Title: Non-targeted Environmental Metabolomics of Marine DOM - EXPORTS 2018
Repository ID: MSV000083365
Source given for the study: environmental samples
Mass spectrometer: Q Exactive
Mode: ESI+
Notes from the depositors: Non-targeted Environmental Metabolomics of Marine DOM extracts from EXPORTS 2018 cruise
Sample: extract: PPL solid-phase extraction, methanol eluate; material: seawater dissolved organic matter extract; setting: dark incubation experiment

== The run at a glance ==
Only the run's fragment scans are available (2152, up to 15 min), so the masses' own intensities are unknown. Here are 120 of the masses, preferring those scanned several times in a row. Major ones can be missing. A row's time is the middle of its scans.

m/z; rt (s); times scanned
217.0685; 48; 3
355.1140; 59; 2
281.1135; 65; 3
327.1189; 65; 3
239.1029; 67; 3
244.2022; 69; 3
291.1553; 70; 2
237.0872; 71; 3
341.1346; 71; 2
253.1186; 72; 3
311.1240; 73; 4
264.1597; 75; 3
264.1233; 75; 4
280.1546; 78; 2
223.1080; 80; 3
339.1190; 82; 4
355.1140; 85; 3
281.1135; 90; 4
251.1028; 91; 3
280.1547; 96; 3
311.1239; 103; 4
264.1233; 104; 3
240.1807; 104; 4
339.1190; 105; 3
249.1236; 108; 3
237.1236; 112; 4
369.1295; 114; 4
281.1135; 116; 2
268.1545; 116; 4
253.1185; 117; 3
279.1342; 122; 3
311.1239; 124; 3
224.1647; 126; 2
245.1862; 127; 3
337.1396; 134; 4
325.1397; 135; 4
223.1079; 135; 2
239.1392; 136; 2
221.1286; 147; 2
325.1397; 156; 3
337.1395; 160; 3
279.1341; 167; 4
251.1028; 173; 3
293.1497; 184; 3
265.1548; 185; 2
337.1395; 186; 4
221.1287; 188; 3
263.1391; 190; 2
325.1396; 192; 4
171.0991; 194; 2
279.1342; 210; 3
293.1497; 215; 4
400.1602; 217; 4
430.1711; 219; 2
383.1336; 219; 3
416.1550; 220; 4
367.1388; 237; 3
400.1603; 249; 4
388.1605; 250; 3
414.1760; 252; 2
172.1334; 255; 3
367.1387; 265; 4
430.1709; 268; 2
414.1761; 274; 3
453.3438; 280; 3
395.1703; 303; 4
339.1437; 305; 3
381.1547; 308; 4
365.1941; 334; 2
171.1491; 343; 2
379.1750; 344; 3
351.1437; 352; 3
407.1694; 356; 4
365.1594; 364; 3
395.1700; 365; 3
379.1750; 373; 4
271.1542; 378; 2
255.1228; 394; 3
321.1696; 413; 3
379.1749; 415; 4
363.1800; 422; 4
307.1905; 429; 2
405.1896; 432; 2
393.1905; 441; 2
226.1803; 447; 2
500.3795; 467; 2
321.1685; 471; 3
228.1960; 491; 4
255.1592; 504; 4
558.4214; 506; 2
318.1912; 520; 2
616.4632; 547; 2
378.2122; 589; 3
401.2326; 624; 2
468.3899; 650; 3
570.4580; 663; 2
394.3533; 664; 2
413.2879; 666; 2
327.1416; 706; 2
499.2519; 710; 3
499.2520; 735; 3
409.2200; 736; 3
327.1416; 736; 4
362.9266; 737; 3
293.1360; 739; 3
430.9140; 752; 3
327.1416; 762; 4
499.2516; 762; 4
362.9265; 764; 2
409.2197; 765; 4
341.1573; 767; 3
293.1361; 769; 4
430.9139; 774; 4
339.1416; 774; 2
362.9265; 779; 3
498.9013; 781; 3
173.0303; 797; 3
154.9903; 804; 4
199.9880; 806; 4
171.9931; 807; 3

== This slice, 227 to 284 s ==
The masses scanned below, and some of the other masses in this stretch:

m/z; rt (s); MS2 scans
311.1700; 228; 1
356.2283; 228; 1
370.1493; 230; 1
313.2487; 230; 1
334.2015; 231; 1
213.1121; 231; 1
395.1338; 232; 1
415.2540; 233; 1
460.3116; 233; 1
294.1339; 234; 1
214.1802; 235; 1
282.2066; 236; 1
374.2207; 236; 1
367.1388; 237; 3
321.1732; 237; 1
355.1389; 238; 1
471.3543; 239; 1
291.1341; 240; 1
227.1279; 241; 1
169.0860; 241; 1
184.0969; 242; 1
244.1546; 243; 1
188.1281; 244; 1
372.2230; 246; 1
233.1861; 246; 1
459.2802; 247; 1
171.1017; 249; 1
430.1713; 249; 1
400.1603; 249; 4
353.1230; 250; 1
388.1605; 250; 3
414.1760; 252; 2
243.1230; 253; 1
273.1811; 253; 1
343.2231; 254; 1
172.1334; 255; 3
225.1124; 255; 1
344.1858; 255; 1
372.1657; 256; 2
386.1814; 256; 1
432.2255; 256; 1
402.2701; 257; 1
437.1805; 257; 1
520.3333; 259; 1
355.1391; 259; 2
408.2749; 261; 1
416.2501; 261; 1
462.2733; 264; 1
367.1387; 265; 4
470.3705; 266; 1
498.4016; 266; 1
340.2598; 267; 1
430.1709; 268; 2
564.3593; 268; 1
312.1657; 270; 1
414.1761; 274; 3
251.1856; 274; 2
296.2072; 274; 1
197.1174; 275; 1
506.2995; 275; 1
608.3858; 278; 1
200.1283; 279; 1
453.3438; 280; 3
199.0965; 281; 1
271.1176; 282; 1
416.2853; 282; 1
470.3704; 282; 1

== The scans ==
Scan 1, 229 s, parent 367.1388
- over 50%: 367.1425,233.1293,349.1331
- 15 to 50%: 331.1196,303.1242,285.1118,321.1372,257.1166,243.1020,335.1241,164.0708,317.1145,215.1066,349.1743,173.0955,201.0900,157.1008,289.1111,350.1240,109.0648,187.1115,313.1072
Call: Likely formula C18H22O8 ([M+H]+, ion C18H23O8+).

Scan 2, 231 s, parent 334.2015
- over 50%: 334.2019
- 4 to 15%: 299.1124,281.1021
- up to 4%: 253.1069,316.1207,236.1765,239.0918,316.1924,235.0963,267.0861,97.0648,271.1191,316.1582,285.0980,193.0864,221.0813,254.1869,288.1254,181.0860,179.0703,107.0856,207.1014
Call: Likely formula C19H27NO4 ([M+H]+, ion C19H28NO4+). A better scan would help confirm this.
Assigned peaks: m/z 334.2019 C19H28NO4+ (precursor) | m/z 236.1765 C15H24O2+• | m/z 235.0963 C13H15O4+ | m/z 221.0813 C12H13O4+ | m/z 207.1014 C12H15O3+ | m/z 193.0864 C11H13O3+ | m/z 181.0860 C10H13O3+ | m/z 179.0703 C10H11O3+ | m/z 107.0856 C8H11+ | m/z 97.0648 C6H9O+

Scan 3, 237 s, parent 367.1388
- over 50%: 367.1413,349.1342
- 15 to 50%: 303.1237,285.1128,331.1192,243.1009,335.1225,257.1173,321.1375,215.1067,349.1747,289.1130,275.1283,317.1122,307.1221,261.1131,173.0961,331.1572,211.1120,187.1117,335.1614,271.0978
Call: Precursor loses CH2O2 + H2O to 303.1237.

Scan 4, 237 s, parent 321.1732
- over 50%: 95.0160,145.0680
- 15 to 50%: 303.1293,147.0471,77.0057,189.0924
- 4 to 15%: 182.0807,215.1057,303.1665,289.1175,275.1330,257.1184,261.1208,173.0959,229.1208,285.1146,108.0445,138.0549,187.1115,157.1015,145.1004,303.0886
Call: Candidate ion formulas, none certain: C15H29O5S+ 0.73. If right, neutral C15H28O5S, [M+H]+. Assuming C15H29O5S+: fragment formulas: 187.1115 C13H15O+, 173.0959 C12H13O+, 157.1015 C12H13+, 147.0471 C6H11O2S+, 145.1004 C11H13+, 145.0680 C7H13OS+, 95.0160 C2H7O2S+, 77.0057 C2H5OS+.

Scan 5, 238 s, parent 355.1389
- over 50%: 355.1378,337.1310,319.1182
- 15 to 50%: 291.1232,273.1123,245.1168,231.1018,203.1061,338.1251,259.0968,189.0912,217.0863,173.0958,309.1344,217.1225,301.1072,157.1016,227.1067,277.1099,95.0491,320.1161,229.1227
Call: Likely formula C17H22O8 ([M+H]+, ion C17H23O8+).
Assigned peaks: m/z 355.1378 C17H23O8+ (precursor) | m/z 319.1182 C17H19O6+ | m/z 309.1344 C16H21O6+ | m/z 301.1072 C17H17O5+ | m/z 291.1232 C16H19O5+ | m/z 273.1123 C16H17O4+ | m/z 259.0968 C15H15O4+ | m/z 245.1168 C15H17O3+ | m/z 231.1018 C14H15O3+ | m/z 229.1227 C15H17O2+ | m/z 227.1067 C15H15O2+ | m/z 217.1225 C14H17O2+ | m/z 217.0863 C13H13O3+ | m/z 203.1061 C13H15O2+ | m/z 189.0912 C12H13O2+ | m/z 173.0958 C12H13O+ | m/z 157.1016 C12H13+ | m/z 95.0491 C6H7O+

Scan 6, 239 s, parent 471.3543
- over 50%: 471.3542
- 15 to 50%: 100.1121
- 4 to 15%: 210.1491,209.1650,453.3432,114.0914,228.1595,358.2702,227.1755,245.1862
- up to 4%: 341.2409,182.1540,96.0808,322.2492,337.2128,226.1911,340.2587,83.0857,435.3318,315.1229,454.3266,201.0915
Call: Likely formula C24H46N4O5 ([M+H]+, ion C24H47N4O5+). Class: Fatty Acyls.
Assigned peaks: m/z 471.3542 C24H47N4O5+ (precursor) | m/z 454.3266 C24H44N3O5+ | m/z 453.3432 C24H45N4O4+ | m/z 358.2702 C18H36N3O4+ | m/z 340.2587 C18H34N3O3+ | m/z 322.2492 C18H32N3O2+ | m/z 245.1862 C12H25N2O3+ | m/z 228.1595 C12H22NO3+ | m/z 227.1755 C12H23N2O2+ | m/z 226.1911 C12H24N3O+ | m/z 210.1491 C12H20NO2+ | m/z 209.1650 C12H21N2O+ | m/z 201.0915 C13H13O2+ | m/z 182.1540 C11H20NO+ | m/z 114.0914 C6H12NO+ | m/z 100.1121 C6H14N+ | m/z 96.0808 C6H10N+ | m/z 83.0857 C6H11+

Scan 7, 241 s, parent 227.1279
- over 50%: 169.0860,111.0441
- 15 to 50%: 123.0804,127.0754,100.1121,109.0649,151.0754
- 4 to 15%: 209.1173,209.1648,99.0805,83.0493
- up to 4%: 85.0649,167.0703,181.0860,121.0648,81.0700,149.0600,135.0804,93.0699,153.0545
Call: Ion formula C12H19O4+; adduct and structure open.
Assigned peaks: m/z 209.1173 C12H17O3+ | m/z 169.0860 C9H13O3+ | m/z 151.0754 C9H11O2+ | m/z 127.0754 C7H11O2+ | m/z 123.0804 C8H11O+ | m/z 111.0441 C6H7O2+ | m/z 109.0649 C7H9O+ | m/z 99.0805 C6H11O+ | m/z 83.0493 C5H7O+

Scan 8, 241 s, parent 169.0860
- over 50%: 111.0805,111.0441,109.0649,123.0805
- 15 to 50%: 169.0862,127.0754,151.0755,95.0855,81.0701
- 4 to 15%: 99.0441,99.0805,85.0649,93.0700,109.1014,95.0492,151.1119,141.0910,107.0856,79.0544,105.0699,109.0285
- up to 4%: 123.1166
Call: Ion formula C9H13O3+; adduct and structure open.
Assigned peaks: m/z 169.0862 C9H13O3+ (precursor) | m/z 151.0755 C9H11O2+ | m/z 141.0910 C8H13O2+ | m/z 127.0754 C7H11O2+ | m/z 123.0805 C8H11O+ | m/z 111.0805 C7H11O+ | m/z 111.0441 C6H7O2+ | m/z 109.0649 C7H9O+ | m/z 109.0285 C6H5O2+ | m/z 107.0856 C8H11+ | m/z 105.0699 C8H9+ | m/z 99.0805 C6H11O+ | m/z 99.0441 C5H7O2+ | m/z 95.0855 C7H11+ | m/z 95.0492 C6H7O+ | m/z 93.0700 C7H9+ | m/z 85.0649 C5H9O+ | m/z 81.0701 C6H9+ | m/z 79.0544 C6H7+

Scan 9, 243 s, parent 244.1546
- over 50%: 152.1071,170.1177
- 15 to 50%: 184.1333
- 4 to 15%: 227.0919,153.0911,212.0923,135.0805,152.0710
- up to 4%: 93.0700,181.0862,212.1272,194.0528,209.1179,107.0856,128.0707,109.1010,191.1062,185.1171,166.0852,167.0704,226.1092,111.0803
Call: Ion formula C12H22NO4+; adduct and structure open.
Assigned peaks: m/z 184.1333 C10H18NO2+ | m/z 170.1177 C9H16NO2+ | m/z 153.0911 C9H13O2+ | m/z 152.1071 C9H14NO+ | m/z 135.0805 C9H11O+

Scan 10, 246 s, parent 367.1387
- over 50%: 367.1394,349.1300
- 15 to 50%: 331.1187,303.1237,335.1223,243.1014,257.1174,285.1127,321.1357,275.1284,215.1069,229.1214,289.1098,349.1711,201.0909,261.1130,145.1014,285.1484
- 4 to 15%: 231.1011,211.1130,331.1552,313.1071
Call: Likely formula C18H22O8 ([M+H]+, ion C18H23O8+).
Assigned peaks: m/z 367.1394 C18H23O8+ (precursor) | m/z 331.1187 C18H19O6+ | m/z 313.1071 C18H17O5+ | m/z 303.1237 C17H19O5+ | m/z 285.1127 C17H17O4+ | m/z 275.1284 C16H19O4+ | m/z 261.1130 C15H17O4+ | m/z 257.1174 C16H17O3+ | m/z 243.1014 C15H15O3+ | m/z 231.1011 C14H15O3+ | m/z 215.1069 C14H15O2+ | m/z 201.0909 C13H13O2+ | m/z 145.1014 C11H13+

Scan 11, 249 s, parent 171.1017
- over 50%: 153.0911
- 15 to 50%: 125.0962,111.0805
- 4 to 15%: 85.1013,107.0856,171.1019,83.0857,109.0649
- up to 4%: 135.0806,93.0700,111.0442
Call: Likely formula C9H14O3 ([M+H]+, ion C9H15O3+).
Assigned peaks: m/z 171.1019 C9H15O3+ (precursor) | m/z 153.0911 C9H13O2+ | m/z 125.0962 C8H13O+ | m/z 111.0805 C7H11O+ | m/z 109.0649 C7H9O+ | m/z 107.0856 C8H11+ | m/z 85.1013 C6H13+ | m/z 83.0857 C6H11+

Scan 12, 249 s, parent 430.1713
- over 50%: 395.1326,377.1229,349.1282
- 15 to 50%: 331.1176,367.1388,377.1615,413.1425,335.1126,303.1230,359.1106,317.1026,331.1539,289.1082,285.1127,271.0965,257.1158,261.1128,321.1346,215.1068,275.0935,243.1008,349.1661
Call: Likely formula C19H24O10 ([M+NH4]+, ion C19H28NO10+).
Assigned peaks: m/z 377.1229 C19H21O8+ | m/z 367.1388 C18H23O8+ | m/z 349.1282 C18H21O7+ | m/z 335.1126 C17H19O7+ | m/z 331.1176 C18H19O6+ | m/z 317.1026 C17H17O6+ | m/z 303.1230 C17H19O5+ | m/z 289.1082 C16H17O5+ | m/z 285.1127 C17H17O4+ | m/z 271.0965 C16H15O4+ | m/z 261.1128 C15H17O4+ | m/z 215.1068 C14H15O2+

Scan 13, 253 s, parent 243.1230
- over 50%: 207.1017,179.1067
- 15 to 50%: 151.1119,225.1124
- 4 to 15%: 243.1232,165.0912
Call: Likely formula C12H18O5 ([M+H]+, ion C12H19O5+).
Assigned peaks: m/z 243.1232 C12H19O5+ (precursor) | m/z 225.1124 C12H17O4+ | m/z 207.1017 C12H15O3+ | m/z 179.1067 C11H15O2+ | m/z 165.0912 C10H13O2+ | m/z 151.1119 C10H15O+

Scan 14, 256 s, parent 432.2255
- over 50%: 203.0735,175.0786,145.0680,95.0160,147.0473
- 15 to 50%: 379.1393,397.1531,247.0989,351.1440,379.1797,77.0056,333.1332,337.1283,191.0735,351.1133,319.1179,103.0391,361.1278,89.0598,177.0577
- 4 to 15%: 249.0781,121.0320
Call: Small ions: 103.0391 C4H7O3+, 89.0598 C4H9O2+. Possible markers: 89.0598 (polyethylene glycol unit).

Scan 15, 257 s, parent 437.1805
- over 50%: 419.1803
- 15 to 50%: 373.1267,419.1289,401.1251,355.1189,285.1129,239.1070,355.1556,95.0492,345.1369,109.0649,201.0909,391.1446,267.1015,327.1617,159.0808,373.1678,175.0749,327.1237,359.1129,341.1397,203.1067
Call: Best ion formula, uncertain: C22H29O9+. This spectrum alone may not be enough to confirm it.
Assigned peaks: m/z 359.1129 C19H19O7+ | m/z 327.1237 C19H19O5+ | m/z 285.1129 C17H17O4+ | m/z 239.1070 C16H15O2+ | m/z 203.1067 C13H15O2+ | m/z 201.0909 C13H13O2+ | m/z 175.0749 C11H11O2+ | m/z 159.0808 C11H11O+ | m/z 109.0649 C7H9O+ | m/z 95.0492 C6H7O+

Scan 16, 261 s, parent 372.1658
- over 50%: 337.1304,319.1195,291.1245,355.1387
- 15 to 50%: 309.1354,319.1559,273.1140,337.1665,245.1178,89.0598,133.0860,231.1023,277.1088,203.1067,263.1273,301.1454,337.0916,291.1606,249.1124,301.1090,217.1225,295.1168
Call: Ion formula C17H26NO8+; adduct and structure open. A better scan would help confirm this.

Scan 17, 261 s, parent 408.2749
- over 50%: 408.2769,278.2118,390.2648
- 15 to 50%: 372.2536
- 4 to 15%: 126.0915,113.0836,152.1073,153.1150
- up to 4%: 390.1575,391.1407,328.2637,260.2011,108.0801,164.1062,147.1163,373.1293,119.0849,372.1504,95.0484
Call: Ion formula C23H38NO5+; adduct and structure open.
Assigned peaks: m/z 408.2769 C23H38NO5+ (precursor) | m/z 390.2648 C23H36NO4+ | m/z 372.2536 C23H34NO3+ | m/z 278.2118 C17H28NO2+ | m/z 152.1073 C9H14NO+ | m/z 126.0915 C7H12NO+

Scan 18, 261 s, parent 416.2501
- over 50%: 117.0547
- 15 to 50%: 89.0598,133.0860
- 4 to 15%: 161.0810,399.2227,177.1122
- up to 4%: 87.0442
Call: [M+NH4]+ of C17H34O10; a weak lead is COC(=O)COCCOCCOCCOCCOCCOCCOCCO or something close to it. Class: Carboxylic acids and derivatives.
Assigned peaks: m/z 399.2227 C17H35O10+ | m/z 177.1122 C8H17O4+ | m/z 161.0810 C7H13O4+ | m/z 133.0860 C6H13O3+ | m/z 117.0547 C5H9O3+ | m/z 89.0598 C4H9O2+
Chance of each structure for C17H34O10 [M+NH4]+: COC(=O)COCCOCCOCCOCCOCCOCCOCCO (0.38) | not listed (0.62)

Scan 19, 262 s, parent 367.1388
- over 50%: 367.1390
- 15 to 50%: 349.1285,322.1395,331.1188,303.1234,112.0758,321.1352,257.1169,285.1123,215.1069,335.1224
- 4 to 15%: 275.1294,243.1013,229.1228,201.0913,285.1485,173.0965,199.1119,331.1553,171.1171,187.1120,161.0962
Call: Likely formula C18H22O8 ([M+H]+, ion C18H23O8+).
Assigned peaks: m/z 367.1390 C18H23O8+ (precursor) | m/z 349.1285 C18H21O7+ | m/z 331.1188 C18H19O6+ | m/z 303.1234 C17H19O5+ | m/z 285.1123 C17H17O4+ | m/z 257.1169 C16H17O3+ | m/z 243.1013 C15H15O3+ | m/z 229.1228 C15H17O2+ | m/z 215.1069 C14H15O2+ | m/z 201.0913 C13H13O2+ | m/z 199.1119 C14H15O+ | m/z 187.1120 C13H15O+ | m/z 173.0965 C12H13O+ | m/z 171.1171 C13H15+ | m/z 161.0962 C11H13O+

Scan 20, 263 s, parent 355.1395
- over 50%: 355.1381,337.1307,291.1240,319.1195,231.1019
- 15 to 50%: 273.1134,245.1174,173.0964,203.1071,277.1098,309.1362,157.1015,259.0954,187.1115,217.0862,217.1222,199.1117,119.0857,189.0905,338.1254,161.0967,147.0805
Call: Likely formula C17H22O8 ([M+H]+, ion C17H23O8+).
Assigned peaks: m/z 355.1381 C17H23O8+ (precursor) | m/z 245.1174 C15H17O3+ | m/z 231.1019 C14H15O3+ | m/z 217.1222 C14H17O2+ | m/z 217.0862 C13H13O3+ | m/z 203.1071 C13H15O2+ | m/z 199.1117 C14H15O+ | m/z 189.0905 C12H13O2+ | m/z 187.1115 C13H15O+ | m/z 173.0964 C12H13O+ | m/z 161.0967 C11H13O+ | m/z 157.1015 C12H13+ | m/z 147.0805 C10H11O+ | m/z 119.0857 C9H11+

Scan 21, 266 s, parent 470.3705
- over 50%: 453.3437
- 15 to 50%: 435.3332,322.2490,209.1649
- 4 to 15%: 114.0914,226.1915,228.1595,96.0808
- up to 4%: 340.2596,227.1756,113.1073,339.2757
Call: [M+NH4]+ of C24H44N4O4; best candidate, uncertain: O=C1CCCCCNC(=O)CCCCCNC(=O)CCCCCNC(=O)CCCCCN1. Class: Lactams.
Assigned peaks: m/z 453.3437 C24H45N4O4+ | m/z 435.3332 C24H43N4O3+ | m/z 322.2490 C18H32N3O2+ | m/z 228.1595 C12H22NO3+ | m/z 226.1915 C12H24N3O+ | m/z 209.1649 C12H21N2O+ | m/z 114.0914 C6H12NO+ | m/z 96.0808 C6H10N+
Chance of each structure for C24H44N4O4 [M+NH4]+: O=C1CCCCCNC(=O)CCCCCNC(=O)CCCCCNC(=O)CCCCCN1 (0.63) | not listed (0.37)

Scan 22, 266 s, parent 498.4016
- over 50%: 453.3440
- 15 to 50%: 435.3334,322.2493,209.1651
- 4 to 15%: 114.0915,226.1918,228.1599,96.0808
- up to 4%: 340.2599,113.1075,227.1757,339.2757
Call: Precursor loses C2H7N to 453.3440. Small ions: 114.0915 C6H12NO+.

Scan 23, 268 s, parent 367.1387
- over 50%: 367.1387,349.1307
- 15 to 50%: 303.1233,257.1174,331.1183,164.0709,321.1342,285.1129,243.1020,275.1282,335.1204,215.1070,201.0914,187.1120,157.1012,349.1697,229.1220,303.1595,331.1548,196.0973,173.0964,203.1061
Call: Likely formula C18H22O8 ([M+H]+, ion C18H23O8+).
Assigned peaks: m/z 367.1387 C18H23O8+ (precursor) | m/z 331.1183 C18H19O6+ | m/z 321.1342 C17H21O6+ | m/z 303.1233 C17H19O5+ | m/z 285.1129 C17H17O4+ | m/z 275.1282 C16H19O4+ | m/z 257.1174 C16H17O3+ | m/z 243.1020 C15H15O3+ | m/z 229.1220 C15H17O2+ | m/z 215.1070 C14H15O2+ | m/z 203.1061 C13H15O2+ | m/z 201.0914 C13H13O2+ | m/z 187.1120 C13H15O+ | m/z 173.0964 C12H13O+ | m/z 157.1012 C12H13+

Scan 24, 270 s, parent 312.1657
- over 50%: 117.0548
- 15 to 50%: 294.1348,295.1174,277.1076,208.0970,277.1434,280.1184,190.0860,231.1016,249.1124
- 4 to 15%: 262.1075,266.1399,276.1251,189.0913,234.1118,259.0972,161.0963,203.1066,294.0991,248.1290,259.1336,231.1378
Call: Ion formula C12H26NO8+; adduct and structure open. Much of the strong signal is not assigned to this ion.

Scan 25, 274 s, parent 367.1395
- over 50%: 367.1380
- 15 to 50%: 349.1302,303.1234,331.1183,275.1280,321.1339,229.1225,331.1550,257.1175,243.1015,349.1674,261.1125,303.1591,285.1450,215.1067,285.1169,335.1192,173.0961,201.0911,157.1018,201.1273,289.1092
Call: Likely formula C18H22O8 ([M+H]+, ion C18H23O8+).
Assigned peaks: m/z 367.1380 C18H23O8+ (precursor) | m/z 331.1183 C18H19O6+ | m/z 321.1339 C17H21O6+ | m/z 303.1234 C17H19O5+ | m/z 275.1280 C16H19O4+ | m/z 261.1125 C15H17O4+ | m/z 257.1175 C16H17O3+ | m/z 243.1015 C15H15O3+ | m/z 229.1225 C15H17O2+ | m/z 215.1067 C14H15O2+ | m/z 201.1273 C14H17O+ | m/z 201.0911 C13H13O2+ | m/z 173.0961 C12H13O+ | m/z 157.1018 C12H13+

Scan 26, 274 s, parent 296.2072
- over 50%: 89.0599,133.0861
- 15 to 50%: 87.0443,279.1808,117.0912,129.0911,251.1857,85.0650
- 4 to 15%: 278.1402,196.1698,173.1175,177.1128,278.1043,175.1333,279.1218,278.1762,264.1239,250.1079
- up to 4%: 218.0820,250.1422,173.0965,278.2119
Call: Likely formula C13H26O6 ([M+NH4]+, ion C13H30NO6+).
Assigned peaks: m/z 279.1808 C13H27O6+ | m/z 251.1857 C12H27O5+ | m/z 196.1698 C12H22NO+ | m/z 177.1128 C8H17O4+ | m/z 175.1333 C9H19O3+ | m/z 133.0861 C6H13O3+ | m/z 129.0911 C7H13O2+ | m/z 117.0912 C6H13O2+ | m/z 89.0599 C4H9O2+ | m/z 87.0443 C4H7O2+ | m/z 85.0650 C5H9O+
Chance of each structure for C13H26O6 [M+NH4]+: C=CCOCCOCCOCCOCCOCCO (0.49) | not listed (0.51)

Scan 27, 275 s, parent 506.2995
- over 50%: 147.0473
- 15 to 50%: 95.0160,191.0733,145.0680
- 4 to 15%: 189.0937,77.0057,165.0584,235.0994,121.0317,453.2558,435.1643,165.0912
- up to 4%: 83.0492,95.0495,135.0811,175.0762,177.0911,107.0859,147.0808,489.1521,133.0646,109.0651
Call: Best ion formula, uncertain: C25H45KN3O5+. Another ion of the same compound would help confirm this. Much of the strong signal is not assigned to this ion.

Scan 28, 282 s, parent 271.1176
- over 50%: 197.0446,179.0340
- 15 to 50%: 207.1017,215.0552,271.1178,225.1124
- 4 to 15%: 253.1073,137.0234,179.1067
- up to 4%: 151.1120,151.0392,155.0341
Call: Ion formula C13H19O6+; adduct and structure open.
Assigned peaks: m/z 271.1178 C13H19O6+ (precursor) | m/z 253.1073 C13H17O5+ | m/z 225.1124 C12H17O4+ | m/z 215.0552 C9H11O6+ | m/z 207.1017 C12H15O3+ | m/z 197.0446 C9H9O5+ | m/z 179.1067 C11H15O2+ | m/z 137.0234 C7H5O3+

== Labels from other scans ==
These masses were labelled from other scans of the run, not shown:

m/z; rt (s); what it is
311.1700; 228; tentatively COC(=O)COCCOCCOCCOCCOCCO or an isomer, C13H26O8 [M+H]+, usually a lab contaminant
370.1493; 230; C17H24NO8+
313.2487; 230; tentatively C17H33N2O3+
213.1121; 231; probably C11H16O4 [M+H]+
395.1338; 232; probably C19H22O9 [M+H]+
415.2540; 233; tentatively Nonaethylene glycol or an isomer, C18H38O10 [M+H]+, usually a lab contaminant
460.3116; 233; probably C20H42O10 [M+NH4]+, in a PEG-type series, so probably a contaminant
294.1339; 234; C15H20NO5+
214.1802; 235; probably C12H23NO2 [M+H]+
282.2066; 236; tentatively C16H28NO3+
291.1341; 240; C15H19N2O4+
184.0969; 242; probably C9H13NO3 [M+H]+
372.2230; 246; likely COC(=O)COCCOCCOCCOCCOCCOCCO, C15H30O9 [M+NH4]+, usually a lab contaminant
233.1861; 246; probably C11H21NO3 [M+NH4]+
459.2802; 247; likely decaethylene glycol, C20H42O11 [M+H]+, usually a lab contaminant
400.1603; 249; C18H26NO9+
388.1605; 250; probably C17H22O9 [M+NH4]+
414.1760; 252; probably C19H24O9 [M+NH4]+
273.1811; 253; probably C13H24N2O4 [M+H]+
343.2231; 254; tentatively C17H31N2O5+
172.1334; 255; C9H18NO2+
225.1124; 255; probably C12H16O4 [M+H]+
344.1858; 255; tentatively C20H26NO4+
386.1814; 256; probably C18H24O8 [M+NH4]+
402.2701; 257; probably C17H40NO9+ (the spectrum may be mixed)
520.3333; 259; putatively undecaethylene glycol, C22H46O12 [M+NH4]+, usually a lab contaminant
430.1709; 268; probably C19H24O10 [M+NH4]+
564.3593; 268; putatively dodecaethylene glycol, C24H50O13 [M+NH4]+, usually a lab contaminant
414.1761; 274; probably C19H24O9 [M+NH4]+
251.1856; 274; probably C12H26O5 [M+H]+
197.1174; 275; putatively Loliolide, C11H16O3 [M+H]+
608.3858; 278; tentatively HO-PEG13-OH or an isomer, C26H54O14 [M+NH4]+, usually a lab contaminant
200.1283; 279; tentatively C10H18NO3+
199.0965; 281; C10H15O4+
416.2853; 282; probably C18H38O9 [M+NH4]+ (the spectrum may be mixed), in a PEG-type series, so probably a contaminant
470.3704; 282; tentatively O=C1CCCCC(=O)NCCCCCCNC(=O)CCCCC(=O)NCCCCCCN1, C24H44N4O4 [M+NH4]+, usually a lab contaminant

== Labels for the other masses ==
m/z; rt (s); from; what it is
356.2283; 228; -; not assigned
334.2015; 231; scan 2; probably C19H27NO4 [M+H]+
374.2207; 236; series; likely a PEG-type polymer or detergent, one of a series with steps of C2H4O
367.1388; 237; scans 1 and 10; probably C18H22O8 [M+H]+
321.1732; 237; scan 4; not assigned
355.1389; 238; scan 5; probably C17H22O8 [M+H]+
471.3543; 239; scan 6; probably C24H46N4O5 [M+H]+
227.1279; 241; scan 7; C12H19O4+
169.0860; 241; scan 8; C9H13O3+
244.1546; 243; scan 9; C12H22NO4+
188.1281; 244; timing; probably [M+NH4]+ of the molecule that gives 171.1017 (C9H14O3)
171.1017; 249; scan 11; probably C9H14O3 [M+H]+
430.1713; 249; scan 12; probably C19H24O10 [M+NH4]+
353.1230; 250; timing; probably [M+H-H2O]+ of the molecule that gives 388.1605 (C17H22O9)
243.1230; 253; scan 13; probably C12H18O5 [M+H]+
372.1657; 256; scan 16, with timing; probably [M+NH4]+ of the molecule that gives 355.1391 (C17H22O8)
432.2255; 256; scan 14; not assigned
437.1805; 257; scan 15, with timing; tentatively C22H29O9+, though it may just be [M+K]+ of the molecule that gives 416.2501 (tentatively COC(=O)COCCOCCOCCOCCOCCOCCOCCO or an isomer), usually a lab contaminant
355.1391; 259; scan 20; probably C17H22O8 [M+H]+
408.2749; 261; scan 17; C23H38NO5+
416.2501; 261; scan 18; tentatively COC(=O)COCCOCCOCCOCCOCCOCCOCCO or an isomer, C17H34O10 [M+NH4]+, usually a lab contaminant
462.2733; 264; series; likely a PEG-type polymer or detergent, one of a series with steps of C2H4O
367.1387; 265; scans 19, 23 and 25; probably C18H22O8 [M+H]+
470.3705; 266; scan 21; tentatively O=C1CCCCCNC(=O)CCCCCNC(=O)CCCCCNC(=O)CCCCCN1, C24H44N4O4 [M+NH4]+, usually a lab contaminant
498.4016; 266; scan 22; not assigned
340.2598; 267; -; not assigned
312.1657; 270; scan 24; probably C12H26NO8+ (the spectrum may be mixed)
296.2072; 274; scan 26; probably C13H26O6 [M+NH4]+
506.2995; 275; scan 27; tentatively C25H45KN3O5+ (the spectrum may be mixed)
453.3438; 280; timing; probably [M+H]+ of the molecule that gives 470.3704 (tentatively O=C1CCCCC(=O)NCCCCCCNC(=O)CCCCC(=O)NCCCCCCN1), usually a lab contaminant
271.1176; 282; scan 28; C13H19O6+

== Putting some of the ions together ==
- At 249 s, 2 masses probably come from one molecule, C9H14O3: 171.1017 [M+H]+ and 188.1281 [M+NH4]+.
- At 250 s, 2 masses probably come from one molecule, C17H22O9: 388.1605 [M+NH4]+ and 353.1230 [M+H-H2O]+.
- At 259 s, 2 masses probably come from one molecule, C17H22O8: 355.1391 [M+H]+ and 372.1657 [M+NH4]+.
- At 282 s, 2 masses probably come from one molecule, tentatively O=C1CCCCC(=O)NCCCCCCNC(=O)CCCCC(=O)NCCCCCCN1 (C24H44N4O4), usually a lab contaminant: 470.3704 [M+NH4]+ and 453.3438 [M+H]+.